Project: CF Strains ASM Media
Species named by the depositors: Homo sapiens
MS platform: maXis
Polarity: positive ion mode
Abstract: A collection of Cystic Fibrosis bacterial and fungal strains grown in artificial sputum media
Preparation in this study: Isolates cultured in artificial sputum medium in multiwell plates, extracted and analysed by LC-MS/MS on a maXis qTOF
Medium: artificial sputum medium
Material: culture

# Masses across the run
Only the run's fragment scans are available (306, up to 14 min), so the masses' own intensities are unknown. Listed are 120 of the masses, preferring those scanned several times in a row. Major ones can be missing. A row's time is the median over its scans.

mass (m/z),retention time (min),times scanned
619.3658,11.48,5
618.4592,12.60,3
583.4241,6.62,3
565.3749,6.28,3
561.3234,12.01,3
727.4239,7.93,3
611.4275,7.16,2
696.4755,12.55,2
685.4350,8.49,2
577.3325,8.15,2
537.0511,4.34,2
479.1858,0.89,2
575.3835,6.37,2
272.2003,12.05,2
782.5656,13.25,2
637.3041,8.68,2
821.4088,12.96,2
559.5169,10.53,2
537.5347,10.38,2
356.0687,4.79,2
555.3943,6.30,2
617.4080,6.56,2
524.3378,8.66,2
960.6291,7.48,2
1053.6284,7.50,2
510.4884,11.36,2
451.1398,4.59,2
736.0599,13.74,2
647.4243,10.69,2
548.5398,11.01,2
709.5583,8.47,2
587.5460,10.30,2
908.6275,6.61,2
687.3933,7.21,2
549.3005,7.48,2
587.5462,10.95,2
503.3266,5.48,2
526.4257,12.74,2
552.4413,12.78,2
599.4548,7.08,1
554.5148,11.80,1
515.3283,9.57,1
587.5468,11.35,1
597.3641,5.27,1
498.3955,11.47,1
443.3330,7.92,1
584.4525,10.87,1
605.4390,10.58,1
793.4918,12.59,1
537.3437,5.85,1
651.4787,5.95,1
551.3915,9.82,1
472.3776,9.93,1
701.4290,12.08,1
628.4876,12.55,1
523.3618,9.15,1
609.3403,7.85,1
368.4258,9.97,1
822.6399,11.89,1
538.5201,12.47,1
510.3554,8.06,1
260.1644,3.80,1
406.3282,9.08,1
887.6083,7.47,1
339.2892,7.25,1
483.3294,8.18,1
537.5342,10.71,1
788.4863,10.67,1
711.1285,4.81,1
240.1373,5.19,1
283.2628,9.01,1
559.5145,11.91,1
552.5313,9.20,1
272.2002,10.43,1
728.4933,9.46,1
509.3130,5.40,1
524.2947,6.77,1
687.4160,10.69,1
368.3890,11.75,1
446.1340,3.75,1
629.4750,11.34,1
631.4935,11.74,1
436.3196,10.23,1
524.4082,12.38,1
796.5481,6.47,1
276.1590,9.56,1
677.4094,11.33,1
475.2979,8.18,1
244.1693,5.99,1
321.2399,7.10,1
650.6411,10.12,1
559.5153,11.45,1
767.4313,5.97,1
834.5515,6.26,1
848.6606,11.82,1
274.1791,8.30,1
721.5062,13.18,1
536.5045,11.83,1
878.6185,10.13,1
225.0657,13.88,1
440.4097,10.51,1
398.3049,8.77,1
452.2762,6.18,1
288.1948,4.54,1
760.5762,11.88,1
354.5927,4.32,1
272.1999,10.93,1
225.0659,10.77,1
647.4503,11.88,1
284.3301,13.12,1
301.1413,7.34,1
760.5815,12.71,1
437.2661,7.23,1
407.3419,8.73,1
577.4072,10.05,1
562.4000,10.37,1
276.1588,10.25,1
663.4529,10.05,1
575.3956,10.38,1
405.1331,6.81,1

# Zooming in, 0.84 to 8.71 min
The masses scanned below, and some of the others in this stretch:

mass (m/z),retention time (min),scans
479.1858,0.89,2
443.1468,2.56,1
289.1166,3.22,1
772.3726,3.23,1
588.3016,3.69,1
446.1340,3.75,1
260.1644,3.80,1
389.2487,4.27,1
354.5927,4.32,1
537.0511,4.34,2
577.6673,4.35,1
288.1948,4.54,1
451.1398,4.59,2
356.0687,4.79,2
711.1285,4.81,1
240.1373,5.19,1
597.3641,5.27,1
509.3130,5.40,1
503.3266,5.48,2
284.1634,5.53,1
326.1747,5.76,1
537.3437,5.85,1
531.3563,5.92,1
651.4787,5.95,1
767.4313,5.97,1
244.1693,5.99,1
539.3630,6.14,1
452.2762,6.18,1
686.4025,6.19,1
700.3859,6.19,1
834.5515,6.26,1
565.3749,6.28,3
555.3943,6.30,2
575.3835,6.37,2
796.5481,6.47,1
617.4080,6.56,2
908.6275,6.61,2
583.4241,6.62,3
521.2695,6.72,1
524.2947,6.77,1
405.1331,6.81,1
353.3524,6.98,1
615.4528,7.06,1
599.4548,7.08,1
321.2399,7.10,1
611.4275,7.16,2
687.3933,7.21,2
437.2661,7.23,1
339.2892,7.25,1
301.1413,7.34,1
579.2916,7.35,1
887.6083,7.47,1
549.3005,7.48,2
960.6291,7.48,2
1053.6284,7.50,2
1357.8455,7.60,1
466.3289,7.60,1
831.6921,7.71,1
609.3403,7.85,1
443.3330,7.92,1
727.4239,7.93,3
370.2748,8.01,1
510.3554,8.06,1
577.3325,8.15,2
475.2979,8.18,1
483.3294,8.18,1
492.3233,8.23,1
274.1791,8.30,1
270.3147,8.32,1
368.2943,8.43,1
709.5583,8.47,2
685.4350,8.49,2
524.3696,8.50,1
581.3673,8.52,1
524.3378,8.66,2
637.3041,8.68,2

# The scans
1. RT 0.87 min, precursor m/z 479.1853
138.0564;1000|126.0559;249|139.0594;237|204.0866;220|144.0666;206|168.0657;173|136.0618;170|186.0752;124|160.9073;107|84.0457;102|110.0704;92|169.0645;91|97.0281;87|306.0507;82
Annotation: Likely (NAG)(NAM)-None, CC(=O)NC1C(OC2C(CO)OC(O)C(NC(C)=O)C2OC(C)C(=O)O)OC(CO)C(O)C1O or a close isomer (C19H32N2O13, [M+H-H2O]+). Class: Organooxygen compounds.
Candidates, with the chance of each: 0.45 (NAG)(NAM)-None, CC(=O)NC1C(OC2C(CO)OC(O)C(NC(C)=O)C2OC(C)C(=O)O)OC(CO)C(O)C1O as [M+H-H2O]+; 0.07 (NAG)(anNAM)-None, CC(=O)NC1C(OC2C3COC(O3)C(NC(C)=O)C2OC(C)C(=O)O)OC(CO)C(O)C1O as [M+H]+; 0.07 beta-MurNAc-(1->4)-GlcpNAc, CC(=O)NC1C(O)OC(CO)C(OC2OC(CO)C(O)C(OC(C)C(=O)O)C2NC(C)=O)C1O as [M+H-H2O]+; 0.03 CC(=O)NC1C(OC(=O)C(C)OC2C(O)C(CO)OC(O)C2NC(C)=O)OC(CO)C(O)C1O as [M+H-H2O]+; 0.38 other

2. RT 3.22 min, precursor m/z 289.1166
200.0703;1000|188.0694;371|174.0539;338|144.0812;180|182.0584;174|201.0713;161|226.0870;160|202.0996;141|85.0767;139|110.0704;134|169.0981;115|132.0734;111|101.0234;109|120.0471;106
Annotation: Ion C15H17N2O4+, likely [M+H]+ of C15H16N2O4; structure open. This scan alone may not settle the call.
Candidates for C15H16N2O4 [M+H]+, with the chance of each: 0.17 Apaziquone, Cn1c(C=CCO)c(CO)c2c1C(=O)C=C(N1CC1)C2=O; 0.83 other

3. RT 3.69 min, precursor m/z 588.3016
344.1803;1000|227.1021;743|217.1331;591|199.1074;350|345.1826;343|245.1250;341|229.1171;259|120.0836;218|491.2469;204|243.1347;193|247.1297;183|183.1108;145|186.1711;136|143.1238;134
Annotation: Ion formula probably C29H42N5O8+.
Candidates for C29H41N5O8 [M+H]+, with the chance of each: 0.13 CC(C)C(NC(=O)C(CCC(=O)O)NC(=O)C1CCCN1C(=O)C1CCCN1C(=O)C(N)Cc1ccccc1)C(=O)O (in silico); 0.87 other

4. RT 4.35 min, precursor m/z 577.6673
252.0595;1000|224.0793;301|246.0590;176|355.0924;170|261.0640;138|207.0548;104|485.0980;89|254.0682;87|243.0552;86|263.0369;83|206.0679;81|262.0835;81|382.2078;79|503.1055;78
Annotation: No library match. No confident formula.

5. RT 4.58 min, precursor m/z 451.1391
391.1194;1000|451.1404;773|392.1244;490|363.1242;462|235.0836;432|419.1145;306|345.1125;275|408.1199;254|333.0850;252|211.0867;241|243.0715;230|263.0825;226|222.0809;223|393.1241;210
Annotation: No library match. No confident formula. Losses from the precursor: CH4O to 419.1145, C2H4O2 to 391.1194.

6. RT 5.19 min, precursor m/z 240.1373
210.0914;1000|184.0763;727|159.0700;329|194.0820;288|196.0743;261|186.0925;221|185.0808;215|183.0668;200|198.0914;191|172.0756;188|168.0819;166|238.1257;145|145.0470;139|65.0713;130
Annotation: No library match. No confident formula. Losses from the precursor: C3H6 to 198.0914, C5H8 to 172.0756.

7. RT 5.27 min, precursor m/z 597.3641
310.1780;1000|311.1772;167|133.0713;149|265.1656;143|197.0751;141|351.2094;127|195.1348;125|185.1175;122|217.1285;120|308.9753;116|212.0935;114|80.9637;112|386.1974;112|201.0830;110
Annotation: Ion formula probably C36H50N2NaO4+. This ion alone may not settle the call.

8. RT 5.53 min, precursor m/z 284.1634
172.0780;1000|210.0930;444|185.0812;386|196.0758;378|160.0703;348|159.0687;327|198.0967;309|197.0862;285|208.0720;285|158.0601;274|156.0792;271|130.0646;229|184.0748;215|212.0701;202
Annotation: Ion C18H22NO2+, likely [M+H]+ of C18H21NO2; structure open. Much of the strong signal is not assigned to this ion.

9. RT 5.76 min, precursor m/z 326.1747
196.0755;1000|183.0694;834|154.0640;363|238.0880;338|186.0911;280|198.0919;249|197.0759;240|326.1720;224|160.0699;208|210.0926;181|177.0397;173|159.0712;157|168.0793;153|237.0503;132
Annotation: Ion C20H24NO3+, likely [M+H]+ of C20H23NO3; structure open.

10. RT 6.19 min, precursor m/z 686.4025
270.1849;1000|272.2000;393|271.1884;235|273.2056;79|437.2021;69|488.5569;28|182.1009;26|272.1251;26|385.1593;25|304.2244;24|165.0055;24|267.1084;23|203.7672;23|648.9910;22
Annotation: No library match. Candidate ion formulas, none certain: C35H61NO10P+, score 0.09.

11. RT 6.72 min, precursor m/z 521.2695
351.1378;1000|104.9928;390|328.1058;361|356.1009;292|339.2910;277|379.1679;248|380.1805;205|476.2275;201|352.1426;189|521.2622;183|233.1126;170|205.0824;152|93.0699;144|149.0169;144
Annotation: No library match. No confident formula. Small ions: 93.0699 C7H9+.

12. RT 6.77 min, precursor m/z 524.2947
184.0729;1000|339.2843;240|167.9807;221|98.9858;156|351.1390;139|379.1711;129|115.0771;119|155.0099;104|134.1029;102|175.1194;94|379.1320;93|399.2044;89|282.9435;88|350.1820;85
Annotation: A weak lead: LPS 18:1, C24H46NO9P, [M+H]+. This scan alone may not settle the call.

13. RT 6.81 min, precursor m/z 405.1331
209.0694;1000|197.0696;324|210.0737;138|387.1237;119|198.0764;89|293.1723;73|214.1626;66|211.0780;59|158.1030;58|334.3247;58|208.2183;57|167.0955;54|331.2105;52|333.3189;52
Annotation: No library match. Candidate ion formulas, none certain: C16H25N2O8S+, score 0.20. Losses from the precursor: H2O to 387.1237.

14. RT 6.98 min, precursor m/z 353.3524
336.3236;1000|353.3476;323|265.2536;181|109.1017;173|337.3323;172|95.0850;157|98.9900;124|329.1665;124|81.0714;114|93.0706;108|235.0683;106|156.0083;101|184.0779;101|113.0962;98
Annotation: Ion C22H45N2O+, likely [M+H]+ of C22H44N2O; structure open.

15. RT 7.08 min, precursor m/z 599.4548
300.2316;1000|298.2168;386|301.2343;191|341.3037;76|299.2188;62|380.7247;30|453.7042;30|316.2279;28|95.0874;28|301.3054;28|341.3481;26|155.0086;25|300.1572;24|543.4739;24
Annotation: Fragments: 300.2316 C20H30NO+, 298.2168 C20H28NO+. Ion formula probably C40H59N2O2+.

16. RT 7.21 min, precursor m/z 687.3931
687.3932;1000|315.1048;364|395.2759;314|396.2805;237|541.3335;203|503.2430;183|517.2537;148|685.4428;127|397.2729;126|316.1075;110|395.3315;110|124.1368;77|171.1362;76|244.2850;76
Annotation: Ion formula probably C33H60NaO13+.

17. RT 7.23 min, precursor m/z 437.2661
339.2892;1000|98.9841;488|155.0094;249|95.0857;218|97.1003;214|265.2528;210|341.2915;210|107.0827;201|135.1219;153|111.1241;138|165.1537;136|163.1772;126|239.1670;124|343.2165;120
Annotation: Likely the lipid LPA 18:1 (C21H41O7P, [M+H]+).

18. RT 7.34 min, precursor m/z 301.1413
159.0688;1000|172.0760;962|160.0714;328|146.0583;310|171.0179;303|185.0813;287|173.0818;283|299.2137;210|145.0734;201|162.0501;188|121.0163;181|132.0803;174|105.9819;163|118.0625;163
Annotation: The ion is C16H22NaO4+. This ion alone may not settle the call. Much of the strong signal is not assigned to this ion.

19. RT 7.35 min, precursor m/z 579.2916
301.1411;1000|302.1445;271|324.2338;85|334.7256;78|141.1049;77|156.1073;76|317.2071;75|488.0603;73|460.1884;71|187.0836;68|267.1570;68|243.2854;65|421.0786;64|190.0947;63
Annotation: Ion formula probably C32H44NaO8+. This scan alone may not settle the call.

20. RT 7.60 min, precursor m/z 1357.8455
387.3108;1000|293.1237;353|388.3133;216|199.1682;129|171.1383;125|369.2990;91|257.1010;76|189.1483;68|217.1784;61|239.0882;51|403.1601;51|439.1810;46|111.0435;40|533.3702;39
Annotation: Assigned ions: 387.3108 C22H43O5+, 293.1237 C12H21O8+, 199.1682 C12H23O2+, 171.1383 C10H19O2+. Ion formula probably C68H125O26+.
Candidates for C34H62O13 [2M+H]+, with the chance of each: 0.10 CCCCCCCCCC(CC(=O)OC(CCCCCCC)CC(=O)O)OC1OC(C)C(O)C(O)C1OC1OC(C)C(O)C(O)C1O; 0.07 CCCCCCCCCC(CC(=O)O)OC(=O)CC(CCCCCCC)OC1OC(C)C(O)C(O)C1OC1OC(C)C(O)C(O)C1O; 0.83 other

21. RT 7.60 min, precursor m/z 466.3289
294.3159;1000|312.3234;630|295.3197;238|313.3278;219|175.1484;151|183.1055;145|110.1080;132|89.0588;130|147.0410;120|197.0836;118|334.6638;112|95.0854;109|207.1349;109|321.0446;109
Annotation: A weak lead: LPE O-18:1, C23H48NO6P, [M+H]+.

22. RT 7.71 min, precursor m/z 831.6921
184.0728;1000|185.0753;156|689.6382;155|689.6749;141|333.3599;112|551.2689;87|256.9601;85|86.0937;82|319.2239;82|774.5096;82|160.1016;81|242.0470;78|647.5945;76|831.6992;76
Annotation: Ion formula probably C47H96N2O7P+.

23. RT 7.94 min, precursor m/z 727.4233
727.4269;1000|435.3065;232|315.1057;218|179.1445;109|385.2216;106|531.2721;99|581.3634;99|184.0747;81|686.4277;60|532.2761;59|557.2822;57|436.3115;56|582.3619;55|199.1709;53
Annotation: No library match. No confident formula. Losses from the precursor: C6H10O4 to 581.3634.

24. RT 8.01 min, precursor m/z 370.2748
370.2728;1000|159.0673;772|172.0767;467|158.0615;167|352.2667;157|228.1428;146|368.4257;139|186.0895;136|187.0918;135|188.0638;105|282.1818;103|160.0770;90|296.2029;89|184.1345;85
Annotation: Ion formula probably C24H36NO2+.

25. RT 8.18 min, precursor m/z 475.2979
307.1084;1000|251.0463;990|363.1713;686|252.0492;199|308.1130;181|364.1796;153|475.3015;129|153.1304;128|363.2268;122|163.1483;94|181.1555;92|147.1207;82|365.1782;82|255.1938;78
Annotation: [M+H]+ of C28H43O4P; best candidate, uncertain: bis(2,4-ditert-butylphenyl) hydrogen phosphate, CC(C)(C)c1ccc(OP(=O)(O)Oc2ccc(C(C)(C)C)cc2C(C)(C)C)c(C(C)(C)C)c1. Class: Organic phosphoric acids and derivatives.
Candidates for C28H43O4P [M+H]+, with the chance of each: 0.64 bis(2,4-ditert-butylphenyl) hydrogen phosphate, CC(C)(C)c1ccc(OP(=O)(O)Oc2ccc(C(C)(C)C)cc2C(C)(C)C)c(C(C)(C)C)c1; 0.36 other

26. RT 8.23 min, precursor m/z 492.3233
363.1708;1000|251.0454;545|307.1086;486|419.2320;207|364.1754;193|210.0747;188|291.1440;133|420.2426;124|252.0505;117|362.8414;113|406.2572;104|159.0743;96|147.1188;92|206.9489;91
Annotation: Appears at about the same time as scan 25, and together they fit one molecule, C28H43O4P, as [M+H]+ there and [M+NH4]+ here. The ion is then C28H47NO4P+.

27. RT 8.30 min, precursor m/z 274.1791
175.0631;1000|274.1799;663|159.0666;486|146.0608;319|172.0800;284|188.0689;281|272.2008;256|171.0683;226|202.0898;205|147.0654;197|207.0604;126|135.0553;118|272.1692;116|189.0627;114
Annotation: Ion C17H24NO2+, likely [M+H]+ of C17H23NO2; structure open.

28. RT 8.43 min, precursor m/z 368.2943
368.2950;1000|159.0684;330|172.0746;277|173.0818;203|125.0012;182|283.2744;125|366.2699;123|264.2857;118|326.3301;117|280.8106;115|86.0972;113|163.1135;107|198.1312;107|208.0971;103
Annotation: Ion formula probably C25H38NO+.

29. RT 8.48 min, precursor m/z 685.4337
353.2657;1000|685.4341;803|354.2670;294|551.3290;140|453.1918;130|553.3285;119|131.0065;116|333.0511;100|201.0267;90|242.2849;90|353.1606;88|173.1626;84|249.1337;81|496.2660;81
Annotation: Ion formula probably C42H63NaO4P+. This ion alone may not settle the call.

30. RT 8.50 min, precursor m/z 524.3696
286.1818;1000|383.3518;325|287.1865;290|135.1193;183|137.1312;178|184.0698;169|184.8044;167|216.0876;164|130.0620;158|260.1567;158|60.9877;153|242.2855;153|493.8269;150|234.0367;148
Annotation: Ion formula probably C26H55NO7P+. This scan alone may not settle the call.

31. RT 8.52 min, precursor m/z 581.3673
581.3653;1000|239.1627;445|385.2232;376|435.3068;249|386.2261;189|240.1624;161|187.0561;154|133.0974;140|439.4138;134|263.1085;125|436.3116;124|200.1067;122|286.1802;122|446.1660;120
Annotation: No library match. No confident formula. Losses from the precursor: C6H10O4 to 435.3068.

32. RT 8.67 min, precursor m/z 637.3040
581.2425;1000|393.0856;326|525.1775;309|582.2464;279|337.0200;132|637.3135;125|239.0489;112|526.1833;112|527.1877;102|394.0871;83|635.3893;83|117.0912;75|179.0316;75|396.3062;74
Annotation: Peaks explained: 581.2425 C19H38N6NaO13+, 527.1877 C15H32N6NaO13+, 525.1775 C15H30N6NaO13+, 117.0912 C6H13O2+. Ion formula probably C23H46N6NaO13+.

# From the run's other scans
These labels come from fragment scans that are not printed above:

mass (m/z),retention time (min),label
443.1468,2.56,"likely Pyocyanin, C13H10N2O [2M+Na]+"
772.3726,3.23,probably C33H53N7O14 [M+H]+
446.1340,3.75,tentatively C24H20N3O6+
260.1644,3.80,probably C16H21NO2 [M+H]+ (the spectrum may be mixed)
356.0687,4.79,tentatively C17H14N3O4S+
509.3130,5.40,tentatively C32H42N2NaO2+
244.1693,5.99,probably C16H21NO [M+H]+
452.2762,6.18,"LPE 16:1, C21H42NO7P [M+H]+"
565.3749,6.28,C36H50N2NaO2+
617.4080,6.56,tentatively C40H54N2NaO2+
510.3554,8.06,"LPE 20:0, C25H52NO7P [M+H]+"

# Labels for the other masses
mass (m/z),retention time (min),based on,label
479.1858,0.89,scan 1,"likely (NAG)(NAM)-None or an isomer, C19H32N2O13 [M+H-H2O]+"
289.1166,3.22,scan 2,probably C15H16N2O4 [M+H]+
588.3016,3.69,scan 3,tentatively C29H42N5O8+
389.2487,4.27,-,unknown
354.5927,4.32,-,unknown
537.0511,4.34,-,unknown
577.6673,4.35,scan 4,unknown
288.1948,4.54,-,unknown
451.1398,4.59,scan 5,unknown
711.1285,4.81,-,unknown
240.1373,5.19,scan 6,unknown
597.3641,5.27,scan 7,tentatively C36H50N2NaO4+
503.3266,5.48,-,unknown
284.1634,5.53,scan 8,probably C18H21NO2 [M+H]+ (the spectrum may be mixed)
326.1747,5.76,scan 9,probably C20H23NO3 [M+H]+
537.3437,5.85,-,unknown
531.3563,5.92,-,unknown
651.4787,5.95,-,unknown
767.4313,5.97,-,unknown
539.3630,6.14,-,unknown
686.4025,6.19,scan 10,unknown
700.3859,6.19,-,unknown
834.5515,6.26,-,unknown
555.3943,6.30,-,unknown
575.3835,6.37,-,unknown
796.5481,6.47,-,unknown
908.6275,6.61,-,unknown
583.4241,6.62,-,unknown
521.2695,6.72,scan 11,unknown
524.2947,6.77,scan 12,"tentatively LPS 18:1, C24H46NO9P [M+H]+"
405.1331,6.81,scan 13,unknown
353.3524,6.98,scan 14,probably C22H44N2O [M+H]+
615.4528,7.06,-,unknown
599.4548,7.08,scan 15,tentatively C40H59N2O2+
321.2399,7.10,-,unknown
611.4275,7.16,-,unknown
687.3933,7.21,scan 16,tentatively C33H60NaO13+
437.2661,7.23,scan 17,"likely LPA 18:1, C21H41O7P [M+H]+"
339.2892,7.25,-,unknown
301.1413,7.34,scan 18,probably C16H22NaO4+ (the spectrum may be mixed)
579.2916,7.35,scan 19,tentatively C32H44NaO8+
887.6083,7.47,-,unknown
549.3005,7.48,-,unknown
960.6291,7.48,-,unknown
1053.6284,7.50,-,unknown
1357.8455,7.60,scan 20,tentatively C68H125O26+
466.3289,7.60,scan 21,"tentatively LPE O-18:1, C23H48NO6P [M+H]+"
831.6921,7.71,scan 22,tentatively C47H96N2O7P+
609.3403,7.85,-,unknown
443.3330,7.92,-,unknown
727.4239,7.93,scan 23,unknown
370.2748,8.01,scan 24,tentatively C24H36NO2+
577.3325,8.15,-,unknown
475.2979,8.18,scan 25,"tentatively bis(2,4-ditert-butylphenyl) hydrogen phosphate, C28H43O4P [M+H]+, usually a lab contaminant"
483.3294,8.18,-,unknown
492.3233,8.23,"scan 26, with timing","probably [M+NH4]+ of the molecule that gives 475.2979 (C28H43O4P), usually a lab contaminant"
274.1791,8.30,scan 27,probably C17H23NO2 [M+H]+
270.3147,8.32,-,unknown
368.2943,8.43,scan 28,tentatively C25H38NO+
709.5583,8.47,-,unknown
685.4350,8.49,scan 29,tentatively C42H63NaO4P+
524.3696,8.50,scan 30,tentatively C26H55NO7P+
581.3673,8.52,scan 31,unknown
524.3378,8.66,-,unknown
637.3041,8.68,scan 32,tentatively C23H46N6NaO13+

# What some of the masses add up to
- At 8.18 min, 2 masses probably come from one molecule, tentatively bis(2,4-ditert-butylphenyl) hydrogen phosphate (C28H43O4P), usually a lab contaminant: 475.2979 [M+H]+ and 492.3233 [M+NH4]+.